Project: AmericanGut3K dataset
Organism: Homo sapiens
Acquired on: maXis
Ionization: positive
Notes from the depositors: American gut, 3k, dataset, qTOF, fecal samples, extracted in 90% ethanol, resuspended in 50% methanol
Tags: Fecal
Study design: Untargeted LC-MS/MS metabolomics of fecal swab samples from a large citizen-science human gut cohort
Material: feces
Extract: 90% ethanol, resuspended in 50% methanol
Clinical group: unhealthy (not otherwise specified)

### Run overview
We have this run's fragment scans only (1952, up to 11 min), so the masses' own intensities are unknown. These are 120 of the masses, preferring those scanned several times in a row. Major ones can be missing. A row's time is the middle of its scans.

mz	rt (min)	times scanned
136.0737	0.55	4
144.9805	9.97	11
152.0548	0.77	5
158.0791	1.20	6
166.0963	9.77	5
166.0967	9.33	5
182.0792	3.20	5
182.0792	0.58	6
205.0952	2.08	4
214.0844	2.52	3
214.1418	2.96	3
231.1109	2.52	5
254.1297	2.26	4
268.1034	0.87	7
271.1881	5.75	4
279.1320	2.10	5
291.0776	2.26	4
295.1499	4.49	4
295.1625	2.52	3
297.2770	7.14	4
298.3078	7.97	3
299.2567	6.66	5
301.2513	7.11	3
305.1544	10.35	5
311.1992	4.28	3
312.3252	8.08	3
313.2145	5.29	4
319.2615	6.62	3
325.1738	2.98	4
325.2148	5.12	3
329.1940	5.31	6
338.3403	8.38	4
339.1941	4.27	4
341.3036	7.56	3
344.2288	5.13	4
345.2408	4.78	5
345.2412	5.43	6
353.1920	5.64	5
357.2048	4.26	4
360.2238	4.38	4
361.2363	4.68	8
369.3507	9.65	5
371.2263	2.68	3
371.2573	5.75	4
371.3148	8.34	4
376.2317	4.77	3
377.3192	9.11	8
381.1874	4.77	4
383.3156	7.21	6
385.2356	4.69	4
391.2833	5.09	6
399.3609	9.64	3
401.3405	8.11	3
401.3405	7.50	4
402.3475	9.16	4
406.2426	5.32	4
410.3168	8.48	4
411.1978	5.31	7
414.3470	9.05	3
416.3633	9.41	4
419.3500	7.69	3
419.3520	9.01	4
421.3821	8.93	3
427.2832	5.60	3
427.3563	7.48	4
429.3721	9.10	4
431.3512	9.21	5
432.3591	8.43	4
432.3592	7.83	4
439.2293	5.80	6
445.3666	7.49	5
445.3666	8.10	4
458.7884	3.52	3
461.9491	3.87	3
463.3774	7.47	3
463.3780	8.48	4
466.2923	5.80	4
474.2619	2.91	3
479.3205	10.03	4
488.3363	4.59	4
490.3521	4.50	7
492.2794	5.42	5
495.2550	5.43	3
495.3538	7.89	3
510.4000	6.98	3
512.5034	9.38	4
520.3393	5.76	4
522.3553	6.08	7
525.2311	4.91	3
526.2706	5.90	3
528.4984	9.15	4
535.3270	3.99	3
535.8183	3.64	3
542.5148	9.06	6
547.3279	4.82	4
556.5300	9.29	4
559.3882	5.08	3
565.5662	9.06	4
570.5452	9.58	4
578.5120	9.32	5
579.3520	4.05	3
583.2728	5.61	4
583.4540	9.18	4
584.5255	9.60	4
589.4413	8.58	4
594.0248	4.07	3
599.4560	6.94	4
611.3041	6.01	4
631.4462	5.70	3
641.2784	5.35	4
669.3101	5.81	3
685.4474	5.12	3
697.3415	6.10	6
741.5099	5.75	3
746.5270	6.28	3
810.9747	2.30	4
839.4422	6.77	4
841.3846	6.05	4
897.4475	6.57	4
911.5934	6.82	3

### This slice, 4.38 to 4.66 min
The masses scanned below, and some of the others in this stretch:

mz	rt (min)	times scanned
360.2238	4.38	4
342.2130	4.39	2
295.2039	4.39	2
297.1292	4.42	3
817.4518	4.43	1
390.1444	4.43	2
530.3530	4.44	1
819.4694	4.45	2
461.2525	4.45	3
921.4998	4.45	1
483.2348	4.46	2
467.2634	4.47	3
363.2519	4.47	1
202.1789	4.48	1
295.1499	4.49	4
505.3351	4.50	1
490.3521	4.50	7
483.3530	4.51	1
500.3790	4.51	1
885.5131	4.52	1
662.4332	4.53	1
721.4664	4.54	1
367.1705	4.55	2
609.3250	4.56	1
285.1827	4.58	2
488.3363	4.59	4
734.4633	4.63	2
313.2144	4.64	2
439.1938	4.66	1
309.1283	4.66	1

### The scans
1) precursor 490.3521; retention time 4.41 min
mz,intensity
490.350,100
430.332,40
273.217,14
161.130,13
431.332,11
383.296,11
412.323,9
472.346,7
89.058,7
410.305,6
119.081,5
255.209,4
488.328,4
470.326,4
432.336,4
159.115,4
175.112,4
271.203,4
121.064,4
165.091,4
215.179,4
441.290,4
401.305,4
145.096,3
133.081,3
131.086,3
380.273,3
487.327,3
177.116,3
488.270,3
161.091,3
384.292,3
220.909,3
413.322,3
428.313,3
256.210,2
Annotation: Ion C29H48NO5+, likely [M+H]+ of C29H47NO5; structure open. Likely class: Steroids and steroid derivatives.
Structure candidates for C29H47NO5 [M+H]+, most likely first:
  CC(=O)OC1CC(CO)CNC12OC1CC3C4CCC5CC(O)CCC5(C)C4CCC3(C)C1C2C (in silico) (15%)
  CC(=O)OC1CCC2(C)C(CCC3C2CCC2(C)C3CC3OC4(NCC(CO)CC4O)C(C)C32)C1 (in silico) (3%)
  other (82%)
Assigned peaks:
  490.350 C29H48NO5+ precursor
  430.332 C27H44NO3+ (C2H4O2 lost)
  428.313 C27H42NO3+ (C2H6O2 lost)
  413.322 C24H45O5+ (C5H3N lost)
  410.305 C27H40NO2+
  383.296 C26H39O2+ (C3H9NO3 lost)
  380.273 C22H38NO4+ (C7H10O lost)
  273.217 C19H29O+
  271.203 C19H27O+
  255.209 C19H27+
  215.179 C16H23+
  175.112 C12H15O+
  165.091 C10H13O2+
  161.130 C12H17+
  159.115 C12H15+
  131.086 C10H11+
  121.064 C8H9O+

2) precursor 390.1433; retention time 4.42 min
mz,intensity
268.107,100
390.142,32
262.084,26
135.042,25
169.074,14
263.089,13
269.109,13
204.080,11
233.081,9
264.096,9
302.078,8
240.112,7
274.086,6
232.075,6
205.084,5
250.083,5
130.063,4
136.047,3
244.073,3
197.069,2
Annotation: [M+H]+ of Tadalafil (C22H19N3O4); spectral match. CN1CC(=O)N2C(Cc3c([nH]c4ccccc34)C2c2ccc3c(c2)OCO3)C1=O.
Assigned peaks:
  390.142 C22H20N3O4+ precursor
  302.078 C19H12NO3+ (C3H8N2O lost)
  274.086 C18H12NO2+ (C4H8N2O2 lost)
  262.084 C17H12NO2+ (C5H8N2O2 lost)
  250.083 C16H12NO2+ (C6H8N2O2 lost)
  240.112 C14H14N3O+ (C8H6O3 lost)
  232.075 C16H10NO+ (C6H10N2O3 lost)
  205.084 C12H13O3+ (C10H7N3O lost)
  204.080 C15H10N+ (C7H10N2O4 lost)
  197.069 C12H9N2O+ (C10H11NO3 lost)
  169.074 C11H9N2+
  135.042 C8H7O2+
  130.063 C9H8N+ indolylmethyl (quinolinium)

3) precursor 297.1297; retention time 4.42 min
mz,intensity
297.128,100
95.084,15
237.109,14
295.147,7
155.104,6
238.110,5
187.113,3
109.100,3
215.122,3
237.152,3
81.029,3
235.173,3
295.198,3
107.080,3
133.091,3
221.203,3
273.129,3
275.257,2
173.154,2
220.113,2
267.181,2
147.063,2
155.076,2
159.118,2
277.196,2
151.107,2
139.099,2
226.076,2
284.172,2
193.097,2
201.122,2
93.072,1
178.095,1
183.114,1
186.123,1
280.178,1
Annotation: Ion C13H22NaO6+, likely [M+Na]+ of C13H22O6; structure open. A better scan would help confirm this.
Structure candidates for C13H22O6 [M+Na]+, most likely first:
  2,2-bis(acetyloxymethyl)pentyl acetate, CCCC(COC(C)=O)(COC(C)=O)COC(C)=O (21%)
  CCCCC(OC(C)=O)C(COC(C)=O)OC(C)=O (in silico) (4%)
  4,7-diacetyloxyheptyl acetate, CC(=O)OCCCC(CCCOC(C)=O)OC(C)=O (3%)
  (3,5-diacetyloxy-2,4-dimethylpentyl) acetate, CC(=O)OCC(C)C(OC(C)=O)C(C)COC(C)=O (3%)
  other (69%)
Assigned peaks:
  297.128 C13H22NaO6+ precursor
  215.122 C9H20NaO4+ (C4H2O2 lost)
  201.122 C12H18NaO+ (CH4O5 lost)
  173.154 C10H21O2+ (C3HNaO4 lost)
  151.107 C8H16NaO+ (C5H6O5 lost)
  147.063 C6H11O4+ (C7H11NaO2 lost)
  109.100 C8H13+ (C5H9NaO6 lost)
  95.084 C7H11+
  81.029 C3H6NaO+

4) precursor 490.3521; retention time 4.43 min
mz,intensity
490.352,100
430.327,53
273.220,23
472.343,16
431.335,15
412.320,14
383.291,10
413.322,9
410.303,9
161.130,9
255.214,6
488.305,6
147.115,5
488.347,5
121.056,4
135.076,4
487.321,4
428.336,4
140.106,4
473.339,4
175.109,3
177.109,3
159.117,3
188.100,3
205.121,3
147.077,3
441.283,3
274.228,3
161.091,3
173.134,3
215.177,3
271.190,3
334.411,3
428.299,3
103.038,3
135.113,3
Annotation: Ion C29H48NO5+, likely [M+H]+ of C29H47NO5; structure open.
Structure candidates for C29H47NO5 [M+H]+, most likely first:
  CC(=O)OC1CC(CO)CNC12OC1CC3C4CCC5CC(O)CCC5(C)C4CCC3(C)C1C2C (in silico) (15%)
  CC(=O)OC1CCC2(C)C(CCC3C2CCC2(C)C3CC3OC4(NCC(CO)CC4O)C(C)C32)C1 (in silico) (3%)
  other (82%)
Assigned peaks:
  472.343 C29H46NO4+ (H2O lost)
  430.327 C27H44NO3+ (C2H4O2 lost)
  413.322 C24H45O5+ (C5H3N lost)
  412.320 C27H42NO2+ (C2H6O3 lost)
  410.303 C27H40NO2+
  383.291 C26H39O2+ (C3H9NO3 lost)
  273.220 C19H29O+
  271.190 C15H27O4+
  215.177 C16H23+
  205.121 C13H17O2+
  175.109 C12H15O+
  161.130 C12H17+
  159.117 C12H15+
  147.115 C11H15+
  140.106 C8H14NO+
  103.038 C4H7O3+

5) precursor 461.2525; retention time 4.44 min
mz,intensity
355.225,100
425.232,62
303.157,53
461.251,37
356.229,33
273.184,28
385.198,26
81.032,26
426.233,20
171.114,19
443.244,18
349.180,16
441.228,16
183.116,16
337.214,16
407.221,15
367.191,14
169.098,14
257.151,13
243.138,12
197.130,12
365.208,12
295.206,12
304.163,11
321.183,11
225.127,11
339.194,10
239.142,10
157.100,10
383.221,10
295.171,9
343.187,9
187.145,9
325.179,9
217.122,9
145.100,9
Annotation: Ion C26H37O7+, likely [M+H]+ of C26H36O7; structure open.
Assigned peaks:
  461.251 C26H37O7+ precursor
  443.244 C26H35O6+ (H2O lost)
  425.232 C26H33O5+ (2 H2O lost)
  407.221 C26H31O4+ (3 H2O lost)
  385.198 C23H29O5+ (C3H8O2 lost)
  383.221 C24H31O4+ (C2H6O3 lost)
  367.191 C23H27O4+
  365.208 C24H29O3+
  355.225 C23H31O3+ (C3H6O4 lost)
  349.180 C23H25O3+
  343.187 C21H27O4+ (C5H10O3 lost)
  339.194 C22H27O3+ (C4H10O4 lost)
  337.214 C23H29O2+ (C3H8O5 lost)
  325.179 C21H25O3+ (C5H12O4 lost)
  303.157 C18H23O4+ (C8H14O3 lost)
  295.171 C13H27O7+ (C13H10 lost)
  273.184 C18H25O2+ (C8H12O5 lost)
  257.151 C17H21O2+
  243.138 C16H19O2+
  239.142 C17H19O+
  225.127 C16H17O+
  217.122 C14H17O2+
  197.130 C15H17+
  187.145 C14H19+
  183.116 C14H15+
  171.114 C13H15+
  169.098 C13H13+
  157.100 C12H13+
  145.100 C11H13+
  81.032 C5H5O+

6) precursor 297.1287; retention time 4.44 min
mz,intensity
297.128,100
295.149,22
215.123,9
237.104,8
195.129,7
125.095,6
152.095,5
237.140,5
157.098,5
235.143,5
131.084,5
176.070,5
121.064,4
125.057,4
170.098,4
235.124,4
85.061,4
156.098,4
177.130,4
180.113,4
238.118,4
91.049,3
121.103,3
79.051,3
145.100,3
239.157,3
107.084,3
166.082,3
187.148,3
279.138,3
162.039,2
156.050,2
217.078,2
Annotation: Composition C13H22NaO6+; not identified further. A better scan would help confirm this.

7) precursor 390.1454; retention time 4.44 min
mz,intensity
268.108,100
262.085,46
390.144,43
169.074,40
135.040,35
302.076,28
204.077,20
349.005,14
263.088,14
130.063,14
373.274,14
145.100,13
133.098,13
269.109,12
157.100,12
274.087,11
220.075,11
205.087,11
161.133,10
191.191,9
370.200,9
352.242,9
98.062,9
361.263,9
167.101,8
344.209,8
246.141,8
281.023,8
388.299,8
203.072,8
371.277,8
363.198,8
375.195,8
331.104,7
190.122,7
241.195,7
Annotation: Likely Tadalafil, CN1CC(=O)N2C(Cc3c([nH]c4ccccc34)C2c2ccc3c(c2)OCO3)C1=O or a close isomer (C22H19N3O4, [M+H]+).
Structure candidates for C22H19N3O4 [M+H]+, most likely first:
  Tadalafil, CN1CC(=O)N2C(Cc3c([nH]c4ccccc34)C2c2ccc3c(c2)OCO3)C1=O (27%)
  CC1NC(=O)C2Cc3c([nH]c4ccccc34)C(c3ccc4c(c3)OCO4)N2C1=O (7%)
  CN1CC(=O)N2C(Cc3[nH]c4ccccc4c3C2c2ccc3c(c2)OCO3)C1=O (5%)
  CCN1C(=O)C2Cc3c([nH]c4ccccc34)C(c3ccc4c(c3)OCO4)N2C1=O (5%)
  NC1CC(=O)N2C(Cc3c([nH]c4ccccc34)C2c2ccc3c(c2)OCO3)C1=O (4%)
  other (52%)
Assigned peaks:
  390.144 C22H20N3O4+ precursor
  331.104 C20H15N2O3+ (C2H5NO lost)
  302.076 C19H12NO3+ (C3H8N2O lost)
  274.087 C18H12NO2+ (C4H8N2O2 lost)
  262.085 C17H12NO2+ (C5H8N2O2 lost)
  220.075 C15H10NO+ (C7H10N2O3 lost)
  204.077 C15H10N+ (C7H10N2O4 lost)
  169.074 C11H9N2+
  157.100 C12H13+
  145.100 C11H13+
  135.040 C3H7N2O4+
  133.098 C10H13+
  130.063 C9H8N+

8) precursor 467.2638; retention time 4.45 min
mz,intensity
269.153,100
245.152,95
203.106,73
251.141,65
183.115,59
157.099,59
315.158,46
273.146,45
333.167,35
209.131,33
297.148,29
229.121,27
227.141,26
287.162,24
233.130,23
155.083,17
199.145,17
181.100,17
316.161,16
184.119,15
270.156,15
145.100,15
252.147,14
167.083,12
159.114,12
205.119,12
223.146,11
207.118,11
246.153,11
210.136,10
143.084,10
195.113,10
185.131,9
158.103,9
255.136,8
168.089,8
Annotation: Ion C25H39O8+, likely [M+H]+ of C25H38O8; structure open.
Assigned peaks:
  333.167 C19H25O5+ (C6H14O3 lost)
  287.162 C18H23O3+ (C7H16O5 lost)
  273.146 C17H21O3+ (C8H18O5 lost)
  255.136 C17H19O2+
  251.141 C18H19O+
  245.152 C16H21O2+
  233.130 C18H17+
  229.121 C15H17O2+
  227.141 C16H19O+
  223.146 C17H19+
  209.131 C16H17+
  205.119 C13H17O2+
  203.106 C13H15O2+
  199.145 C15H19+
  195.113 C15H15+
  185.131 C14H17+
  183.115 C14H15+
  181.100 C14H13+
  167.083 C13H11+
  159.114 C12H15+
  157.099 C12H13+
  155.083 C12H11+
  145.100 C11H13+
  143.084 C11H11+

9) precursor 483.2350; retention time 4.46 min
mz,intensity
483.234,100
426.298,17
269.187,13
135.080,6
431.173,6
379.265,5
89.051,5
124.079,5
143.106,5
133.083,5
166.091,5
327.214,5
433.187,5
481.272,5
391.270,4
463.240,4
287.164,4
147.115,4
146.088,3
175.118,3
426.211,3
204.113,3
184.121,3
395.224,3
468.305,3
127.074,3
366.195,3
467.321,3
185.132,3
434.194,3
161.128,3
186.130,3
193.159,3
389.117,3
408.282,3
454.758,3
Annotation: Comes out with scan 5, and the two masses fit one molecule, C26H36O7, as [M+H]+ there and [M+Na]+ here. That would make the ion C26H36NaO7+.

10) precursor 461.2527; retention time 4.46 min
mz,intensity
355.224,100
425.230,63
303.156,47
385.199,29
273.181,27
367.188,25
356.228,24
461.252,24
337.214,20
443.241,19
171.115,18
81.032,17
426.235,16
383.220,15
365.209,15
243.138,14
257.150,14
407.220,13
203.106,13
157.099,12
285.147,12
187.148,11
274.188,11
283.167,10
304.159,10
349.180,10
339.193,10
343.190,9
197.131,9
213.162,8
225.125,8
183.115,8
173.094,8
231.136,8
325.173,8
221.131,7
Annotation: Ion C26H37O7+, likely [M+H]+ of C26H36O7; structure open.
Assigned peaks:
  461.252 C26H37O7+ precursor
  443.241 C26H35O6+ (H2O lost)
  425.230 C26H33O5+ (2 H2O lost)
  407.220 C26H31O4+ (3 H2O lost)
  385.199 C23H29O5+ (C3H8O2 lost)
  383.220 C24H31O4+ (C2H6O3 lost)
  367.188 C23H27O4+
  365.209 C24H29O3+
  355.224 C23H31O3+ (C3H6O4 lost)
  349.180 C23H25O3+
  343.190 C21H27O4+ (C5H10O3 lost)
  339.193 C22H27O3+ (C4H10O4 lost)
  337.214 C23H29O2+ (C3H8O5 lost)
  303.156 C18H23O4+ (C8H14O3 lost)
  285.147 C18H21O3+ (C8H16O4 lost)
  283.167 C19H23O2+ (C7H14O5 lost)
  273.181 C18H25O2+ (C8H12O5 lost)
  257.150 C17H21O2+
  243.138 C16H19O2+
  231.136 C15H19O2+
  225.125 C16H17O+
  221.131 C17H17+
  213.162 C16H21+
  203.106 C13H15O2+
  197.131 C15H17+
  187.148 C14H19+
  183.115 C14H15+
  173.094 C12H13O+
  171.115 C13H15+
  157.099 C12H13+
  81.032 C5H5O+

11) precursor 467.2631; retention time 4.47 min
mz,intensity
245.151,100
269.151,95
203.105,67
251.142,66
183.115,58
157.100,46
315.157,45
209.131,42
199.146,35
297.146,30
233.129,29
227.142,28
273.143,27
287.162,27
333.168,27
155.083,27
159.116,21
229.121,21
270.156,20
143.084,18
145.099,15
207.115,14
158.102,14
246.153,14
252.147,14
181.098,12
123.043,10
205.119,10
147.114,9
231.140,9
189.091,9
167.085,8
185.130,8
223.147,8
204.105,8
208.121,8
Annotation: Ion C25H39O8+, likely [M+H]+ of C25H38O8; structure open.
Assigned peaks:
  333.168 C19H25O5+ (C6H14O3 lost)
  287.162 C18H23O3+ (C7H16O5 lost)
  273.143 C17H21O3+ (C8H18O5 lost)
  251.142 C18H19O+
  245.151 C16H21O2+
  233.129 C18H17+
  229.121 C15H17O2+
  227.142 C16H19O+
  223.147 C17H19+
  209.131 C16H17+
  207.115 C16H15+
  205.119 C13H17O2+
  203.105 C13H15O2+
  199.146 C15H19+
  189.091 C12H13O2+
  185.130 C14H17+
  183.115 C14H15+
  181.098 C14H13+
  167.085 C13H11+
  159.116 C12H15+
  157.100 C12H13+
  155.083 C12H11+
  147.114 C11H15+
  145.099 C11H13+
  143.084 C11H11+
  123.043 C7H7O2+

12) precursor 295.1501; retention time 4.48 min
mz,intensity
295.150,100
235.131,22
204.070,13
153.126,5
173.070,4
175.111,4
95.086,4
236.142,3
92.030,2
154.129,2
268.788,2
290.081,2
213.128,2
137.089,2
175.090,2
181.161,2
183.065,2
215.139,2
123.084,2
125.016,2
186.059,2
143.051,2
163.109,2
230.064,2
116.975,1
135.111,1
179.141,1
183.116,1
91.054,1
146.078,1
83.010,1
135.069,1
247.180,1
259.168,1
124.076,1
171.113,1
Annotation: Ion C14H24NaO5+, likely [M+Na]+ of C14H24O5; structure open. A better scan would help confirm this.
Structure candidates for C14H24O5 [M+Na]+, most likely first:
  CC(=O)OC1CC(C(C)(C)O)C(OC(C)=O)CC1C (10%)
  other (90%)
Assigned peaks:
  295.150 C14H24NaO5+ precursor
  215.139 C13H20NaO+ (CH4O4 lost)
  183.065 C9H11O4+
  175.111 C12H15O+
  163.109 C9H16NaO+ (C5H8O4 lost)
  153.126 C10H17O+ (C4H7NaO4 lost)
  95.086 C7H11+
  91.054 C7H7+
  83.010 C2H4NaO2+

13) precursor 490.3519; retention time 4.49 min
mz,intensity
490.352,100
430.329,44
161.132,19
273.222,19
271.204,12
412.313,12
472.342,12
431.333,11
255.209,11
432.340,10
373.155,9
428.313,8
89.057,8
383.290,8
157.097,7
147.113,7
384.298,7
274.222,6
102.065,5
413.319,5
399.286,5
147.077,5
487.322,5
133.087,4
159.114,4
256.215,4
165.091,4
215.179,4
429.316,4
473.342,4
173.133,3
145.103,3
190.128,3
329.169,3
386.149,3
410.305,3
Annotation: Ion C29H48NO5+, likely [M+H]+ of C29H47NO5; structure open.
Structure candidates for C29H47NO5 [M+H]+, most likely first:
  CC(=O)OC1CC(CO)CNC12OC1CC3C4CCC5CC(O)CCC5(C)C4CCC3(C)C1C2C (in silico) (15%)
  CC(=O)OC1CCC2(C)C(CCC3C2CCC2(C)C3CC3OC4(NCC(CO)CC4O)C(C)C32)C1 (in silico) (3%)
  other (82%)
Assigned peaks:
  490.352 C29H48NO5+ precursor
  472.342 C29H46NO4+ (H2O lost)
  432.340 C27H46NO3+ (C2H2O2 lost)
  430.329 C27H44NO3+ (C2H4O2 lost)
  428.313 C27H42NO3+ (C2H6O2 lost)
  410.305 C27H40NO2+
  399.286 C26H39O3+ (C3H9NO2 lost)
  383.290 C26H39O2+ (C3H9NO3 lost)
  273.222 C19H29O+
  271.204 C19H27O+
  255.209 C19H27+
  215.179 C16H23+
  173.133 C13H17+
  165.091 C10H13O2+
  161.132 C12H17+
  159.114 C12H15+

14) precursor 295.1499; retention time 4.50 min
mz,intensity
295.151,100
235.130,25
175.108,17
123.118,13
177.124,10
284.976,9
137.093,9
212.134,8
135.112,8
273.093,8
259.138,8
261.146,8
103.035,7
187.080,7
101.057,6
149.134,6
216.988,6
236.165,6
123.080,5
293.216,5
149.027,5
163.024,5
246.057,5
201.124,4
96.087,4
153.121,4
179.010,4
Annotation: Ion formula probably C14H24NaO5+.

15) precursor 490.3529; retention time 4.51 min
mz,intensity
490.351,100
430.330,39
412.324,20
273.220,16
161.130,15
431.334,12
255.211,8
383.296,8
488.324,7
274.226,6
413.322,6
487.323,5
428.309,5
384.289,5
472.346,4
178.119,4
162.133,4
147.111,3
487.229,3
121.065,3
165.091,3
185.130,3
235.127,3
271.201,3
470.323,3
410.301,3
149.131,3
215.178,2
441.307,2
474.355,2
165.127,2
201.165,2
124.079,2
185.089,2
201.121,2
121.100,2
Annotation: Ion formula probably C29H48NO5+. A better scan would help confirm this.
Assigned peaks:
  490.351 C29H48NO5+ precursor
  430.330 C27H44NO3+ (C2H4O2 lost)
  428.309 C27H42NO3+ (C2H6O2 lost)
  413.322 C24H45O5+ (C5H3N lost)
  410.301 C27H40NO2+
  384.289 C25H38NO2+ (C4H10O3 lost)
  273.220 C19H29O+
  271.201 C19H27O+
  255.211 C19H27+
  215.178 C16H23+
  185.130 C14H17+
  178.119 C11H16NO+
  165.127 C11H17O+
  165.091 C10H13O2+
  161.130 C12H17+
  149.131 C11H17+
  121.100 C9H13+
  121.065 C8H9O+

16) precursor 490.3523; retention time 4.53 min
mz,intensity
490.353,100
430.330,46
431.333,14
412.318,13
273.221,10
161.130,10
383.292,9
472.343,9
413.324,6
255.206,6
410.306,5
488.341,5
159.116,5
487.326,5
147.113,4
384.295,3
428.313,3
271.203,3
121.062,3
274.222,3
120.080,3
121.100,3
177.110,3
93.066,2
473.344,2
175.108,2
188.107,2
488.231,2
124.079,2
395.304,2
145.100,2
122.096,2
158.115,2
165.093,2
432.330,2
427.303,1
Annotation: Ion formula probably C29H48NO5+. A better scan would help confirm this.
Assigned peaks:
  490.353 C29H48NO5+ precursor
  472.343 C29H46NO4+ (H2O lost)
  430.330 C27H44NO3+ (C2H4O2 lost)
  428.313 C27H42NO3+ (C2H6O2 lost)
  413.324 C24H45O5+ (C5H3N lost)
  412.318 C27H42NO2+ (C2H6O3 lost)
  410.306 C27H40NO2+
  383.292 C26H39O2+ (C3H9NO3 lost)
  273.221 C19H29O+
  271.203 C19H27O+
  255.206 C19H27+
  188.107 C12H14NO+
  161.130 C12H17+
  159.116 C12H15+
  121.100 C9H13+
  121.062 C8H9O+
  120.080 C8H10N+

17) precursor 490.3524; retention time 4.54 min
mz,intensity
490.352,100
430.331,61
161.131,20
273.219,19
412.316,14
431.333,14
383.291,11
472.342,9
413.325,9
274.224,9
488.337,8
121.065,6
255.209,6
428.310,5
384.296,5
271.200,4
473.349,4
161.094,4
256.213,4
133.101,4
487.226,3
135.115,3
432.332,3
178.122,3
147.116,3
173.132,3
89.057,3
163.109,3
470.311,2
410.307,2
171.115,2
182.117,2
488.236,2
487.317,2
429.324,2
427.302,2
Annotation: Composition C29H48NO5+; not identified further. A better scan would help confirm this.
Assigned peaks:
  490.352 C29H48NO5+ precursor
  472.342 C29H46NO4+ (H2O lost)
  430.331 C27H44NO3+ (C2H4O2 lost)
  428.310 C27H42NO3+ (C2H6O2 lost)
  413.325 C24H45O5+ (C5H3N lost)
  412.316 C27H42NO2+ (C2H6O3 lost)
  383.291 C26H39O2+ (C3H9NO3 lost)
  273.219 C19H29O+
  271.200 C19H27O+
  255.209 C19H27+
  178.122 C11H16NO+
  173.132 C13H17+
  163.109 C11H15O+
  161.131 C12H17+
  161.094 C11H13O+
  147.116 C11H15+
  135.115 C10H15+
  133.101 C10H13+
  121.065 C8H9O+

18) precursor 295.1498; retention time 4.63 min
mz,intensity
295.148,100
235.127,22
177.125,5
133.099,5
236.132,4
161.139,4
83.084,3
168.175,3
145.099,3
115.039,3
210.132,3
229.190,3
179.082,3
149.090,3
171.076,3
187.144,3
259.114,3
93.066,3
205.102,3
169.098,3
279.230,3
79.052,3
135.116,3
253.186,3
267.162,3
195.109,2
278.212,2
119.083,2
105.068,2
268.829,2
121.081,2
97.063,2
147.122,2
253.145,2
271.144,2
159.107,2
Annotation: Ion formula probably C14H24NaO5+. A better scan would help confirm this.
Assigned peaks:
  295.148 C14H24NaO5+ precursor
  235.127 C12H20NaO3+ (C2H4O2 lost)
  135.116 C10H15+ (C4H9NaO5 lost)
  115.039 C5H7O3+ (C9H17NaO2 lost)
  83.084 C6H11+

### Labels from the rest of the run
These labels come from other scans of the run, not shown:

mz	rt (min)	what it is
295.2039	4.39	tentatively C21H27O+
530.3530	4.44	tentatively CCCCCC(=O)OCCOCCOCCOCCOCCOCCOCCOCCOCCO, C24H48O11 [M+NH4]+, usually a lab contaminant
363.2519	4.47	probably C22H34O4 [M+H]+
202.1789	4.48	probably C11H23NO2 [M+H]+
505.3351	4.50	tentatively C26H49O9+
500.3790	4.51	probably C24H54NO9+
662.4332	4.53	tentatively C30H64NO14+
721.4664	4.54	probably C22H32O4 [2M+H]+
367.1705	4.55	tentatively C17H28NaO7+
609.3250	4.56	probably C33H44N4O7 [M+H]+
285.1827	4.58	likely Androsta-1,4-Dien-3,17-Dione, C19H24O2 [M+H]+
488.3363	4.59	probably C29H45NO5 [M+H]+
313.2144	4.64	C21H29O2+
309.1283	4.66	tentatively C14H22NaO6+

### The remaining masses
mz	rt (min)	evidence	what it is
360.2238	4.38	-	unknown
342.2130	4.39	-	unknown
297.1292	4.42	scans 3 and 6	probably C13H22O6 [M+Na]+
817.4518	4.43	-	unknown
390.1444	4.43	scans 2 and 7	putatively Tadalafil, C22H19N3O4 [M+H]+
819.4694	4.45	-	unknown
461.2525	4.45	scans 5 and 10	probably C26H36O7 [M+H]+
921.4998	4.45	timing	probably [2M+H]+ of the molecule that gives 461.2525 (C26H36O7)
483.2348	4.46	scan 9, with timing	probably [M+Na]+ of the molecule that gives 461.2525 (C26H36O7)
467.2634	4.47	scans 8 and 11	probably C25H38O8 [M+H]+
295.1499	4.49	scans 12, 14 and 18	probably C14H24O5 [M+Na]+
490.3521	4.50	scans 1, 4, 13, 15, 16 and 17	probably C29H47NO5 [M+H]+
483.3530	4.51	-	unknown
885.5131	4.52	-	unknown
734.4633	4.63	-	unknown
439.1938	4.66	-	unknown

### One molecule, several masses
- At 4.45 min, 3 masses probably come from one molecule, C26H36O7: 461.2525 [M+H]+, 483.2348 [M+Na]+ and 921.4998 [2M+H]+.